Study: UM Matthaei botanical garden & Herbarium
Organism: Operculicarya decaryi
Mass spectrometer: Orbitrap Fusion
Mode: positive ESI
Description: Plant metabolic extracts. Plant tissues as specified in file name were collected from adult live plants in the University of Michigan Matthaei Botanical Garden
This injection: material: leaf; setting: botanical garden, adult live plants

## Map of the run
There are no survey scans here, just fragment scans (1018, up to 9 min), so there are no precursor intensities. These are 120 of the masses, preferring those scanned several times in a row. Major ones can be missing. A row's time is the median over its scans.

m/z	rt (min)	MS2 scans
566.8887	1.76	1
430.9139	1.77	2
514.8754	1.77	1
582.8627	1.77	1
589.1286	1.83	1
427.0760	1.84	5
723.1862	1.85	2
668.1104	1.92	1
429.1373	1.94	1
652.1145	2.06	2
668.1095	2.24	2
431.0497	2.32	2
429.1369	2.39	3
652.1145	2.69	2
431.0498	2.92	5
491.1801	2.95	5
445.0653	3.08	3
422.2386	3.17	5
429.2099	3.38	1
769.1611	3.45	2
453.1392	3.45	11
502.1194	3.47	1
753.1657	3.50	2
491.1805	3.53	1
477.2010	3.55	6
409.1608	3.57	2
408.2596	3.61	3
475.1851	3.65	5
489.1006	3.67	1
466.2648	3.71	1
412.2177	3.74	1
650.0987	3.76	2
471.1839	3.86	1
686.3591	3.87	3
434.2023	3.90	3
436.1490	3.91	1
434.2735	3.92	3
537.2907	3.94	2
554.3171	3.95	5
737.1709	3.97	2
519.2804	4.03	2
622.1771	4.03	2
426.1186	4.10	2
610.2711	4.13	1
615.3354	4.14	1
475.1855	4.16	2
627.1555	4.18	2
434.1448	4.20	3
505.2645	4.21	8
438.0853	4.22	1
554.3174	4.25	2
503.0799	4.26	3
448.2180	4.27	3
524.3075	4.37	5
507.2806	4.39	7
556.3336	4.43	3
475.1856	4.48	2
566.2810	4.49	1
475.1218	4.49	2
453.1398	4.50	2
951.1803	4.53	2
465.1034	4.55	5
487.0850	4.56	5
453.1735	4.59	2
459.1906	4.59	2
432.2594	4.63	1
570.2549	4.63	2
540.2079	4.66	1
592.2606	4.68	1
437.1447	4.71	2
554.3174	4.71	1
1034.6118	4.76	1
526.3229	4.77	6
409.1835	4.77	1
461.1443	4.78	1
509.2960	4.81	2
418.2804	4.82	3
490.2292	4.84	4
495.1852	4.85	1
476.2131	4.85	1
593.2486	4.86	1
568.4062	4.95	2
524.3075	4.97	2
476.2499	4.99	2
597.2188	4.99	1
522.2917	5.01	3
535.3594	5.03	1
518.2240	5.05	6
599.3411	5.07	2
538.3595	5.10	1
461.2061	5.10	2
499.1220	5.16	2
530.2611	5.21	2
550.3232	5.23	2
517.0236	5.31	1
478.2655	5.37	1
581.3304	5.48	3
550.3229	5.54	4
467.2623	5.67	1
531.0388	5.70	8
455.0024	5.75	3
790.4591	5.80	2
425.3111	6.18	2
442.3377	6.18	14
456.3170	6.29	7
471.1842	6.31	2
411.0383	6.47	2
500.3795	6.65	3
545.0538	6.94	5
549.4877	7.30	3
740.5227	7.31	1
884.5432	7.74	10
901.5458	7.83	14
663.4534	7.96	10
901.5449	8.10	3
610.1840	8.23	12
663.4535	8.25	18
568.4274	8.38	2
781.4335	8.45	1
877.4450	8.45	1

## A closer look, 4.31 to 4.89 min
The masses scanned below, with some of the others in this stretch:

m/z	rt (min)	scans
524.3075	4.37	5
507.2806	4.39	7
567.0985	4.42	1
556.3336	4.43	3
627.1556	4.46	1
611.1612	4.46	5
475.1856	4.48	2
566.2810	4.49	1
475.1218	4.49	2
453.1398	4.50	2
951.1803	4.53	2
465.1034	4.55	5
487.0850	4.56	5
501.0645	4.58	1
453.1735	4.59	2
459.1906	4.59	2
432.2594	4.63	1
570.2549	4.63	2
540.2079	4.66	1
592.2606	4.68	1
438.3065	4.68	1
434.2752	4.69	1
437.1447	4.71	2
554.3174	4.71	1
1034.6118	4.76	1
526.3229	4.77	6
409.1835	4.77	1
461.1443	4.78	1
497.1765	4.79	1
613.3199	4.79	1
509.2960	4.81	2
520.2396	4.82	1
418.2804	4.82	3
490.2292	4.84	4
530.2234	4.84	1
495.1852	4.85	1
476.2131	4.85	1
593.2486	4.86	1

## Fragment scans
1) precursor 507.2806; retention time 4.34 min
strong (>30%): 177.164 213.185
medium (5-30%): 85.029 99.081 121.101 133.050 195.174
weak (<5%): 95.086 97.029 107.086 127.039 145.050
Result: Composition C24H43O11+; not identified further. (p = 1.00). Likely class: Prenol lipids.
Peak formulas, by exact mass: m/z 85.029 C4H5O2+; m/z 95.086 C7H11+; m/z 97.029 C5H5O2+; m/z 99.081 C6H11O+; m/z 107.086 C8H11+; m/z 121.101 C9H13+; m/z 133.050 C5H9O4+; m/z 177.164 C13H21+; m/z 195.174 C13H23O+; m/z 213.185 C13H25O2+

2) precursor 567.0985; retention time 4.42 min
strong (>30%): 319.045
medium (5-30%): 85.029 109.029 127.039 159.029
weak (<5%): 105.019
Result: Likely formula C24H22O16 ([M+H]+, ion C24H23O16+). (p = 0.99). Likely class: Flavonoids.
Possible structures for C24H22O16 [M+H]+ (probability): O=C(O)CC(=O)OCC1OC(Oc2c(-c3ccc(O)c(O)c3)oc3c(O)c(O)cc(O)c3c2=O)C(O)C(O)C1O (in silico) (0.05); O=C(O)CC(=O)OCC1OC(Oc2c(-c3ccc(O)c(O)c3)oc3cc(O)c(O)c(O)c3c2=O)C(O)C(O)C1O (in silico) (0.05); not listed (0.90)
Peak formulas, by exact mass: m/z 85.029 C4H5O2+; m/z 109.029 C6H5O2+; m/z 127.039 C6H7O3+; m/z 159.029 C6H7O5+; m/z 319.045 C15H11O8+

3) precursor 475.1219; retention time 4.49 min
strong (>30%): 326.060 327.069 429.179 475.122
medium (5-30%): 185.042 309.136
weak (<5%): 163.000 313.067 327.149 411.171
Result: Likely formula C21H24O11 ([M+Na]+, ion C21H24NaO11+). (p = 0.96).
Peak formulas, by exact mass: m/z 163.000 C6H4NaO4+; m/z 185.042 C6H10NaO5+; m/z 313.067 C15H14NaO6+; m/z 326.060 C12H15NaO9+•; m/z 327.069 C12H16NaO9+; m/z 475.122 C21H24NaO11+ precursor

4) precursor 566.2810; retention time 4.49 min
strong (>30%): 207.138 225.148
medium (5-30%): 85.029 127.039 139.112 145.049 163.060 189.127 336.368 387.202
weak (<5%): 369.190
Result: Likely formula C25H40O13 ([M+NH4]+, ion C25H44NO13+). (p = 0.97).
Peak formulas, by exact mass: m/z 85.029 C4H5O2+; m/z 127.039 C6H7O3+; m/z 139.112 C9H15O+; m/z 145.049 C6H9O4+; m/z 163.060 C6H11O5+; m/z 189.127 C13H17O+; m/z 207.138 C13H19O2+; m/z 225.148 C13H21O3+; m/z 387.202 C19H31O8+

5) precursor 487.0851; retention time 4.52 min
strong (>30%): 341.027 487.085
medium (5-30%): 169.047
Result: [M+Na]+ of C21H20O12; probably Myricitrin, CC1OC(Oc2c(-c3cc(O)c(O)c(O)c3)oc3cc(O)cc(O)c3c2=O)C(O)C(O)C1O or a near isomer. (p = 0.82). Likely class: Flavonoids.
Peak formulas, by exact mass: m/z 169.047 C6H10NaO4+; m/z 341.027 C15H10NaO8+; m/z 487.085 C21H20NaO12+ precursor

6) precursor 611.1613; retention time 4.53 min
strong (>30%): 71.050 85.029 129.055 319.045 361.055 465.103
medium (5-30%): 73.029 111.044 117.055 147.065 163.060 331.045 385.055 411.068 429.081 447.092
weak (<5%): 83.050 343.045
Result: Composition C27H31O16+; not identified further. (p = 0.99). Likely class: Flavonoids.
Peak formulas, by exact mass: m/z 71.050 C4H7O+; m/z 73.029 C3H5O2+; m/z 83.050 C5H7O+; m/z 85.029 C4H5O2+; m/z 111.044 C6H7O2+; m/z 117.055 C5H9O3+; m/z 129.055 C6H9O3+; m/z 147.065 C6H11O4+; m/z 163.060 C6H11O5+; m/z 319.045 C15H11O8+; m/z 331.045 C16H11O8+; m/z 343.045 C17H11O8+; m/z 361.055 C17H13O9+; m/z 385.055 C19H13O9+; m/z 429.081 C21H17O10+; m/z 447.092 C21H19O11+; m/z 465.103 C21H21O12+

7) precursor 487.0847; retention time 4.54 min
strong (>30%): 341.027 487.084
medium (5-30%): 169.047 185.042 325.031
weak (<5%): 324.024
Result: [M+Na]+ of C21H20O12; probably Myricitrin, CC1OC(Oc2c(-c3cc(O)c(O)c(O)c3)oc3cc(O)cc(O)c3c2=O)C(O)C(O)C1O or a near isomer. (p = 0.82).
Peak formulas, by exact mass: m/z 169.047 C6H10NaO4+; m/z 185.042 C6H10NaO5+; m/z 325.031 C15H10NaO7+; m/z 341.027 C15H10NaO8+; m/z 487.084 C21H20NaO12+ precursor

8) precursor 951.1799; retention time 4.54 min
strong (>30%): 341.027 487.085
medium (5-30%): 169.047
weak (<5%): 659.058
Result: Elutes with scan 5, and together they fit one molecule, C21H20O12, as [M+Na]+ there and [2M+Na]+ here. The ion is then C42H40NaO24+.
Peak formulas, by exact mass: m/z 169.047 C6H10NaO4+; m/z 341.027 C15H10NaO8+; m/z 487.085 C21H20NaO12+

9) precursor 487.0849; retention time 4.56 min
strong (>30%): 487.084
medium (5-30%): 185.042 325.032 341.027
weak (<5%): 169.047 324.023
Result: Tentatively Hyperoside, O=c1c(OC2OC(CO)C(O)C(O)C2O)c(-c2ccc(O)c(O)c2)oc2cc(O)cc(O)c12 or a related isomer (C21H20O12, [M+Na]+). (p = 0.64). Likely class: Flavonoids.
Peak formulas, by exact mass: m/z 169.047 C6H10NaO4+; m/z 185.042 C6H10NaO5+; m/z 324.023 C15H9NaO7+•; m/z 325.032 C15H10NaO7+; m/z 341.027 C15H10NaO8+; m/z 487.084 C21H20NaO12+ precursor

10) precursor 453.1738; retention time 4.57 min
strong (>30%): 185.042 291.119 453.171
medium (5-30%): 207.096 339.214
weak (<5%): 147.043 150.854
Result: Best ion formula, uncertain: C20H30NaO10+. This scan alone may not settle the call. (p = 0.69).
Possible structures for C20H30O10 [M+Na]+ (probability): CCCCCCOC(=O)c1cc(O)c(OC)c(OC2OC(CO)C(O)C(O)C2O)c1 (0.11); CC=C1C(OC2OC(CO)C(O)C(O)C2O)OC=C(C(C)=O)C1CC(=O)OCCC (0.03); not listed (0.86)
Peak formulas, by exact mass: m/z 185.042 C6H10NaO5+; m/z 291.119 C14H20NaO5+; m/z 453.171 C20H30NaO10+ precursor

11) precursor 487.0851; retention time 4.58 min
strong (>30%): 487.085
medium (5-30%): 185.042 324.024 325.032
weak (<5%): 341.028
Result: Tentatively Hyperoside, O=c1c(OC2OC(CO)C(O)C(O)C2O)c(-c2ccc(O)c(O)c2)oc2cc(O)cc(O)c12 or a related isomer (C21H20O12, [M+Na]+). (p = 0.65).
Peak formulas, by exact mass: m/z 185.042 C6H10NaO5+; m/z 324.024 C15H9NaO7+•; m/z 325.032 C15H10NaO7+; m/z 341.028 C15H10NaO8+; m/z 487.085 C21H20NaO12+ precursor

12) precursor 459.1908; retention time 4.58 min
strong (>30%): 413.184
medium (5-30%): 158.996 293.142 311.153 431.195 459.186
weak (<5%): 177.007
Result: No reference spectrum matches. Formula candidates: C19H31N4O7S+ 0.19. Neutral losses: CO to 431.195, CH2O2 to 413.184.

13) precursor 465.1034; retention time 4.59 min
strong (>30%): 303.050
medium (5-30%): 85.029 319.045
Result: Comes out with scan 5, and the two masses fit one molecule, C21H20O12, as [M+Na]+ there and [M+H]+ here. From this scan alone: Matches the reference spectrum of Hyperoside. Formula C21H20O12, ion [M+H]+, structure O=c1c(OC2OC(CO)C(O)C(O)C2O)c(-c2ccc(O)c(O)c2)oc2cc(O)cc(O)c12. Alternative with the same formula: Isoquercitroside (O=c1c(OC2OC(C(O)CO)C(O)C2O)c(-c2ccc(O)c(O)c2)oc2cc(O)cc(O)c12). Class: Flavonoids.
Peak formulas, by exact mass: m/z 85.029 C4H5O2+; m/z 303.050 C15H11O7+

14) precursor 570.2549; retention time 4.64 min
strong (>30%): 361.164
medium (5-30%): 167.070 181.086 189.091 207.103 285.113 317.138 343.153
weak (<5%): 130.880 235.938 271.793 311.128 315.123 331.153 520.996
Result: Tentatively COc1cc(C2Oc3c(OC)cc(CCCO)cc3C2COC2OC(CO)C(O)C(O)C2O)cc(OC)c1O or a related isomer (C27H36O12, [M+NH4]+). (p = 0.52). Likely class: 2-arylbenzofuran flavonoids.
Peak formulas, by exact mass: m/z 167.070 C9H11O3+; m/z 181.086 C10H13O3+; m/z 189.091 C12H13O2+; m/z 207.103 C12H15O3+; m/z 285.113 C17H17O4+; m/z 311.128 C19H19O4+; m/z 317.138 C18H21O5+; m/z 343.153 C20H23O5+; m/z 361.164 C20H25O6+

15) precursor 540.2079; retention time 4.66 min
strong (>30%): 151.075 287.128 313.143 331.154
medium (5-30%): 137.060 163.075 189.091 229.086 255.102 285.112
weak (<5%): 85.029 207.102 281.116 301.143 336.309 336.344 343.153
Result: Likely formula C25H30O12 ([M+NH4]+, ion C25H34NO12+). (p = 0.91). Likely class: Stilbenes.
Peak formulas, by exact mass: m/z 85.029 C4H5O2+; m/z 137.060 C8H9O2+; m/z 151.075 C9H11O2+; m/z 163.075 C10H11O2+; m/z 189.091 C12H13O2+; m/z 229.086 C14H13O3+; m/z 255.102 C16H15O3+; m/z 285.112 C17H17O4+; m/z 287.128 C17H19O4+; m/z 301.143 C18H21O4+; m/z 313.143 C19H21O4+; m/z 331.154 C19H23O5+

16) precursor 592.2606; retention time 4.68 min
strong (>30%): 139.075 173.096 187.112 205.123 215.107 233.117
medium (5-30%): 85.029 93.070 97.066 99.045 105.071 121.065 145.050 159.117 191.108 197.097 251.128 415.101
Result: Composition C26H42NO14+; not identified further. (p = 0.95).
Peak formulas, by exact mass: m/z 85.029 C4H5O2+; m/z 93.070 C7H9+; m/z 97.066 C6H9O+; m/z 99.045 C5H7O2+; m/z 105.071 C8H9+; m/z 121.065 C8H9O+; m/z 139.075 C8H11O2+; m/z 145.050 C6H9O4+; m/z 159.117 C12H15+; m/z 173.096 C12H13O+; m/z 187.112 C13H15O+; m/z 191.108 C12H15O2+; m/z 197.097 C14H13O+; m/z 205.123 C13H17O2+; m/z 215.107 C14H15O2+; m/z 233.117 C14H17O3+; m/z 251.128 C14H19O4+

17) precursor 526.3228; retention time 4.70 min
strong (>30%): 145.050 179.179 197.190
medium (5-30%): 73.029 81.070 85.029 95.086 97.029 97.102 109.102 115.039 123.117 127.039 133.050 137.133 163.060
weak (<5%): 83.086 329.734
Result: Tentatively CC(O)CCC1C(C)CC(OC2OC(COC3OCC(O)(CO)C3O)C(O)C(O)C2O)CC1(C)C or a related isomer (C24H44O11, [M+NH4]+). (p = 0.50).
Peak formulas, by exact mass: m/z 73.029 C3H5O2+; m/z 81.070 C6H9+; m/z 83.086 C6H11+; m/z 85.029 C4H5O2+; m/z 95.086 C7H11+; m/z 97.029 C5H5O2+; m/z 97.102 C7H13+; m/z 109.102 C8H13+; m/z 115.039 C5H7O3+; m/z 123.117 C9H15+; m/z 127.039 C6H7O3+; m/z 133.050 C5H9O4+; m/z 137.133 C10H17+; m/z 145.050 C6H9O4+; m/z 163.060 C6H11O5+; m/z 179.179 C13H23+; m/z 197.190 C13H25O+

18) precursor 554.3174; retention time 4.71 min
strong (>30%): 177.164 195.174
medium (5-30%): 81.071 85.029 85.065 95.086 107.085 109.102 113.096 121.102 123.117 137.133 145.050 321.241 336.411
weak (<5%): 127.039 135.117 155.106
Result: Likely formula C25H44O12 ([M+NH4]+, ion C25H48NO12+). (p = 0.96).
Peak formulas, by exact mass: m/z 81.071 C6H9+; m/z 85.029 C4H5O2+; m/z 85.065 C5H9O+; m/z 95.086 C7H11+; m/z 107.085 C8H11+; m/z 109.102 C8H13+; m/z 113.096 C7H13O+; m/z 121.102 C9H13+; m/z 123.117 C9H15+; m/z 127.039 C6H7O3+; m/z 135.117 C10H15+; m/z 137.133 C10H17+; m/z 145.050 C6H9O4+; m/z 155.106 C9H15O2+; m/z 177.164 C13H21+; m/z 195.174 C13H23O+

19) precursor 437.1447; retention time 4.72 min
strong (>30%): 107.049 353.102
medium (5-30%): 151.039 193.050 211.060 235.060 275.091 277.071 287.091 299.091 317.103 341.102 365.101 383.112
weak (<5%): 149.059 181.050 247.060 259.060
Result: [M+H]+ of C21H24O10; probably Nothofagin, O=C(CCc1ccc(O)cc1)c1c(O)cc(O)c(C2OC(CO)C(O)C(O)C2O)c1O or a near isomer. (p = 0.74). Likely class: Linear 1,3-diarylpropanoids.
Possible structures for C21H24O10 [M+H]+ (probability): Nothofagin, O=C(CCc1ccc(O)cc1)c1c(O)cc(O)c(C2OC(CO)C(O)C(O)C2O)c1O (0.47); Phloridzin, O=C(CCc1ccc(O)cc1)c1c(O)cc(O)cc1OC1OC(CO)C(O)C(O)C1O (0.03); not listed (0.50)
Peak formulas, by exact mass: m/z 107.049 C7H7O+; m/z 149.059 C9H9O2+; m/z 151.039 C8H7O3+; m/z 181.050 C9H9O4+; m/z 193.050 C10H9O4+; m/z 211.060 C10H11O5+; m/z 235.060 C12H11O5+; m/z 247.060 C13H11O5+; m/z 259.060 C14H11O5+; m/z 275.091 C15H15O5+; m/z 277.071 C14H13O6+; m/z 287.091 C16H15O5+; m/z 299.091 C17H15O5+; m/z 317.103 C17H17O6+; m/z 341.102 C19H17O6+; m/z 353.102 C20H17O6+; m/z 365.101 C21H17O6+; m/z 383.112 C21H19O7+ loss of 3 H2O

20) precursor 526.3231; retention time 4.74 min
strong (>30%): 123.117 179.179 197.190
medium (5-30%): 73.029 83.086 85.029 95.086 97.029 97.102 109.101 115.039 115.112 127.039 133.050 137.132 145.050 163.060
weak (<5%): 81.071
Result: Tentatively CC(O)CCC1C(C)CC(OC2OC(COC3OCC(O)(CO)C3O)C(O)C(O)C2O)CC1(C)C or a related isomer (C24H44O11, [M+NH4]+). (p = 0.50).
Peak formulas, by exact mass: m/z 73.029 C3H5O2+; m/z 81.071 C6H9+; m/z 83.086 C6H11+; m/z 85.029 C4H5O2+; m/z 95.086 C7H11+; m/z 97.029 C5H5O2+; m/z 97.102 C7H13+; m/z 109.101 C8H13+; m/z 115.039 C5H7O3+; m/z 115.112 C7H15O+; m/z 123.117 C9H15+; m/z 127.039 C6H7O3+; m/z 133.050 C5H9O4+; m/z 137.132 C10H17+; m/z 145.050 C6H9O4+; m/z 163.060 C6H11O5+; m/z 179.179 C13H23+; m/z 197.190 C13H25O+

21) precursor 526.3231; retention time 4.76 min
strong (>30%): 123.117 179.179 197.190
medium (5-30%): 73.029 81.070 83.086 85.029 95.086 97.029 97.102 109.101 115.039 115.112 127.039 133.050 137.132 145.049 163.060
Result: Tentatively CC(O)CCC1C(C)CC(OC2OC(COC3OCC(O)(CO)C3O)C(O)C(O)C2O)CC1(C)C or a related isomer (C24H44O11, [M+NH4]+). (p = 0.51).
Peak formulas, by exact mass: m/z 73.029 C3H5O2+; m/z 81.070 C6H9+; m/z 83.086 C6H11+; m/z 85.029 C4H5O2+; m/z 95.086 C7H11+; m/z 97.029 C5H5O2+; m/z 97.102 C7H13+; m/z 109.101 C8H13+; m/z 115.039 C5H7O3+; m/z 115.112 C7H15O+; m/z 123.117 C9H15+; m/z 127.039 C6H7O3+; m/z 133.050 C5H9O4+; m/z 137.132 C10H17+; m/z 145.049 C6H9O4+; m/z 163.060 C6H11O5+; m/z 179.179 C13H23+; m/z 197.190 C13H25O+

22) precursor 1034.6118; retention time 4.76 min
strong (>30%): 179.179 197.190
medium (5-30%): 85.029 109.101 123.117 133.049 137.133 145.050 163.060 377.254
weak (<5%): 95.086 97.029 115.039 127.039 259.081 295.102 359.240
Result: Elutes with scan 17, and the two masses fit one molecule, C24H44O11, as [M+NH4]+ there and [2M+NH4]+ here. So this ion is probably C48H92NO22+.
Peak formulas, by exact mass: m/z 85.029 C4H5O2+; m/z 95.086 C7H11+; m/z 97.029 C5H5O2+; m/z 109.101 C8H13+; m/z 123.117 C9H15+; m/z 127.039 C6H7O3+; m/z 133.049 C5H9O4+; m/z 137.133 C10H17+; m/z 145.050 C6H9O4+; m/z 163.060 C6H11O5+; m/z 179.179 C13H23+; m/z 197.190 C13H25O+; m/z 259.081 C11H15O7+; m/z 295.102 C11H19O9+; m/z 377.254 C19H37O7+

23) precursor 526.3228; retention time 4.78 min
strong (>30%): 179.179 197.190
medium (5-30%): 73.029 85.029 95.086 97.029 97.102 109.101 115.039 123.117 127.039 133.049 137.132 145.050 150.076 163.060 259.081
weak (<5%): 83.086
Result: Tentatively CC(O)CCC1C(C)CC(OC2OC(COC3OCC(O)(CO)C3O)C(O)C(O)C2O)CC1(C)C or a related isomer (C24H44O11, [M+NH4]+). (p = 0.50).
Peak formulas, by exact mass: m/z 73.029 C3H5O2+; m/z 83.086 C6H11+; m/z 85.029 C4H5O2+; m/z 95.086 C7H11+; m/z 97.029 C5H5O2+; m/z 97.102 C7H13+; m/z 109.101 C8H13+; m/z 115.039 C5H7O3+; m/z 123.117 C9H15+; m/z 127.039 C6H7O3+; m/z 133.049 C5H9O4+; m/z 137.132 C10H17+; m/z 145.050 C6H9O4+; m/z 150.076 C5H12NO4+; m/z 163.060 C6H11O5+; m/z 179.179 C13H23+; m/z 197.190 C13H25O+; m/z 259.081 C11H15O7+

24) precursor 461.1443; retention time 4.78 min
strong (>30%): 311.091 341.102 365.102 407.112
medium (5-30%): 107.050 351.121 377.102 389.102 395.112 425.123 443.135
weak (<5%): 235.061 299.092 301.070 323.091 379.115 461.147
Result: Likely formula C23H24O10 ([M+H]+, ion C23H25O10+). (p = 0.99).
Peak formulas, by exact mass: m/z 107.050 C7H7O+; m/z 301.070 C16H13O6+; m/z 311.091 C18H15O5+; m/z 323.091 C19H15O5+; m/z 341.102 C19H17O6+; m/z 365.102 C21H17O6+; m/z 377.102 C22H17O6+; m/z 389.102 C23H17O6+; m/z 395.112 C22H19O7+; m/z 407.112 C23H19O7+ loss of 3 H2O; m/z 425.123 C23H21O8+ loss of 2 H2O; m/z 443.135 C23H23O9+ loss of H2O; m/z 461.147 C23H25O10+ precursor

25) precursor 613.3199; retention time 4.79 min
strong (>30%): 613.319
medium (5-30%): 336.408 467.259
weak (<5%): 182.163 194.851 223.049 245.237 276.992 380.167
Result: Best ion formula, uncertain: C29H50NaO12+. This ion alone may not settle the call.

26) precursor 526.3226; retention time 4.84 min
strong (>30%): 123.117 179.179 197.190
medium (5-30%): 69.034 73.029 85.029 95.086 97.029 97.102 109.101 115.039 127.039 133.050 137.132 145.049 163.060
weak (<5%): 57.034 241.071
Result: Tentatively CC(O)CCC1C(C)CC(OC2OC(COC3OCC(O)(CO)C3O)C(O)C(O)C2O)CC1(C)C or a related isomer (C24H44O11, [M+NH4]+). (p = 0.51).
Peak formulas, by exact mass: m/z 57.034 C3H5O+; m/z 69.034 C4H5O+; m/z 73.029 C3H5O2+; m/z 85.029 C4H5O2+; m/z 95.086 C7H11+; m/z 97.029 C5H5O2+; m/z 97.102 C7H13+; m/z 109.101 C8H13+; m/z 115.039 C5H7O3+; m/z 123.117 C9H15+; m/z 127.039 C6H7O3+; m/z 133.050 C5H9O4+; m/z 137.132 C10H17+; m/z 145.049 C6H9O4+; m/z 163.060 C6H11O5+; m/z 179.179 C13H23+; m/z 197.190 C13H25O+; m/z 241.071 C11H13O6+

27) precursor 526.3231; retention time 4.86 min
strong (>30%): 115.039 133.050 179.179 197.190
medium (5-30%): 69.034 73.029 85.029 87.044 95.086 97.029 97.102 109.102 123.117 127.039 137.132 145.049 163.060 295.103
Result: Tentatively CC(O)CCC1C(C)CC(OC2OC(COC3OCC(O)(CO)C3O)C(O)C(O)C2O)CC1(C)C or a related isomer (C24H44O11, [M+NH4]+). (p = 0.51).
Peak formulas, by exact mass: m/z 69.034 C4H5O+; m/z 73.029 C3H5O2+; m/z 85.029 C4H5O2+; m/z 87.044 C4H7O2+; m/z 95.086 C7H11+; m/z 97.029 C5H5O2+; m/z 97.102 C7H13+; m/z 109.102 C8H13+; m/z 115.039 C5H7O3+; m/z 123.117 C9H15+; m/z 127.039 C6H7O3+; m/z 133.050 C5H9O4+; m/z 137.132 C10H17+; m/z 145.049 C6H9O4+; m/z 163.060 C6H11O5+; m/z 179.179 C13H23+; m/z 197.190 C13H25O+; m/z 295.103 C11H19O9+

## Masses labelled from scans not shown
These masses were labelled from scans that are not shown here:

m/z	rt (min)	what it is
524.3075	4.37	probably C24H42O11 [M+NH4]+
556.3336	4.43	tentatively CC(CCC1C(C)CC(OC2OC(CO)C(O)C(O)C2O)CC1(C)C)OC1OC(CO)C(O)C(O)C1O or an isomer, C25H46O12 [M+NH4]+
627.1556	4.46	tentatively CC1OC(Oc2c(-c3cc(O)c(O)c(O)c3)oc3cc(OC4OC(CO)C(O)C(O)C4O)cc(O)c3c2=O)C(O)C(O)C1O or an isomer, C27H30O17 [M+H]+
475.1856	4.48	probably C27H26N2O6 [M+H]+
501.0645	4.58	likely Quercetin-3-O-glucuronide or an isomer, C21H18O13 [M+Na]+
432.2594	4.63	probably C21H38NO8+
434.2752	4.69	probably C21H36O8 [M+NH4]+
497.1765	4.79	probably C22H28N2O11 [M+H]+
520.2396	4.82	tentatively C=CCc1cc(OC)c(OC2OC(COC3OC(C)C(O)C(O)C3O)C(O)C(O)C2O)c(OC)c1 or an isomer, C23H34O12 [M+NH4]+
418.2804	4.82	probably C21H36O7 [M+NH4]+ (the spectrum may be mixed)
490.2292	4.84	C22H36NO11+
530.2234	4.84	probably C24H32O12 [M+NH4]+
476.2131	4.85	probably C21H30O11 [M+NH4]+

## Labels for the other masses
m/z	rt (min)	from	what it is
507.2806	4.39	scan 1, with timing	probably [M+H]+ of the molecule that gives 524.3075 (C24H42O11)
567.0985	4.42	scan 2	probably C24H22O16 [M+H]+
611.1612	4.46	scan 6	C27H31O16+
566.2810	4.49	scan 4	probably C25H40O13 [M+NH4]+
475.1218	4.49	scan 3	probably C21H24O11 [M+Na]+
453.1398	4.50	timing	probably [M+H]+ of the molecule that gives 475.1218 (C21H24O11)
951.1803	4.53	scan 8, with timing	probably [2M+Na]+ of the molecule that gives 465.1034 (putatively Hyperoside or an isomer)
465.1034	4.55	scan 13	putatively Hyperoside or an isomer, C21H20O12 [M+H]+
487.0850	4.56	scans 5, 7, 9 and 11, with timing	likely Myricitrin or an isomer, C21H20O12 [M+Na]+, though it may just be [M+Na]+ of the molecule that gives 465.1034 (putatively Hyperoside or an isomer)
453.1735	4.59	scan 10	tentatively C20H30NaO10+
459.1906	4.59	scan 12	unassigned
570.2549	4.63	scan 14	tentatively COc1cc(C2Oc3c(OC)cc(CCCO)cc3C2COC2OC(CO)C(O)C(O)C2O)cc(OC)c1O or an isomer, C27H36O12 [M+NH4]+
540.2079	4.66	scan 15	probably C25H30O12 [M+NH4]+
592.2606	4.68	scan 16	C26H42NO14+
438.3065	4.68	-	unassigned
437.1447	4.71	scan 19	likely Nothofagin or an isomer, C21H24O10 [M+H]+
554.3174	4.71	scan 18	probably C25H44O12 [M+NH4]+
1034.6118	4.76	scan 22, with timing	probably [2M+NH4]+ of the molecule that gives 526.3229 (C24H44O11)
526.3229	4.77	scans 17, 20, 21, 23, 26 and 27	tentatively CC(O)CCC1C(C)CC(OC2OC(COC3OCC(O)(CO)C3O)C(O)C(O)C2O)CC1(C)C or an isomer, C24H44O11 [M+NH4]+
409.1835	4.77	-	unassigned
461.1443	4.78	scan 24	probably C23H24O10 [M+H]+
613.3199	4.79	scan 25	tentatively C29H50NaO12+
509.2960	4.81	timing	probably [M+H]+ of the molecule that gives 526.3229 (C24H44O11)
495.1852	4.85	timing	probably [M+H-H2O]+ of the molecule that gives 530.2234 (C24H32O12)
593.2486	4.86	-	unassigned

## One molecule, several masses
- At 4.37 min, 2 masses probably come from one molecule, C24H42O11: 524.3075 [M+NH4]+ and 507.2806 [M+H]+.
- At 4.49 min, 2 masses probably come from one molecule, C21H24O11: 475.1218 [M+Na]+ and 453.1398 [M+H]+.
- At 4.55 min, 2 masses probably come from one molecule, putatively Hyperoside or an isomer (C21H20O12): 465.1034 [M+H]+ and 951.1803 [2M+Na]+.
- At 4.77 min, 3 masses probably come from one molecule, tentatively CC(O)CCC1C(C)CC(OC2OC(COC3OCC(O)(CO)C3O)C(O)C(O)C2O)CC1(C)C or an isomer (C24H44O11): 526.3229 [M+NH4]+, 509.2960 [M+H]+ and 1034.6118 [2M+NH4]+.
- At 4.84 min, 2 masses probably come from one molecule, C24H32O12: 530.2234 [M+NH4]+ and 495.1852 [M+H-H2O]+.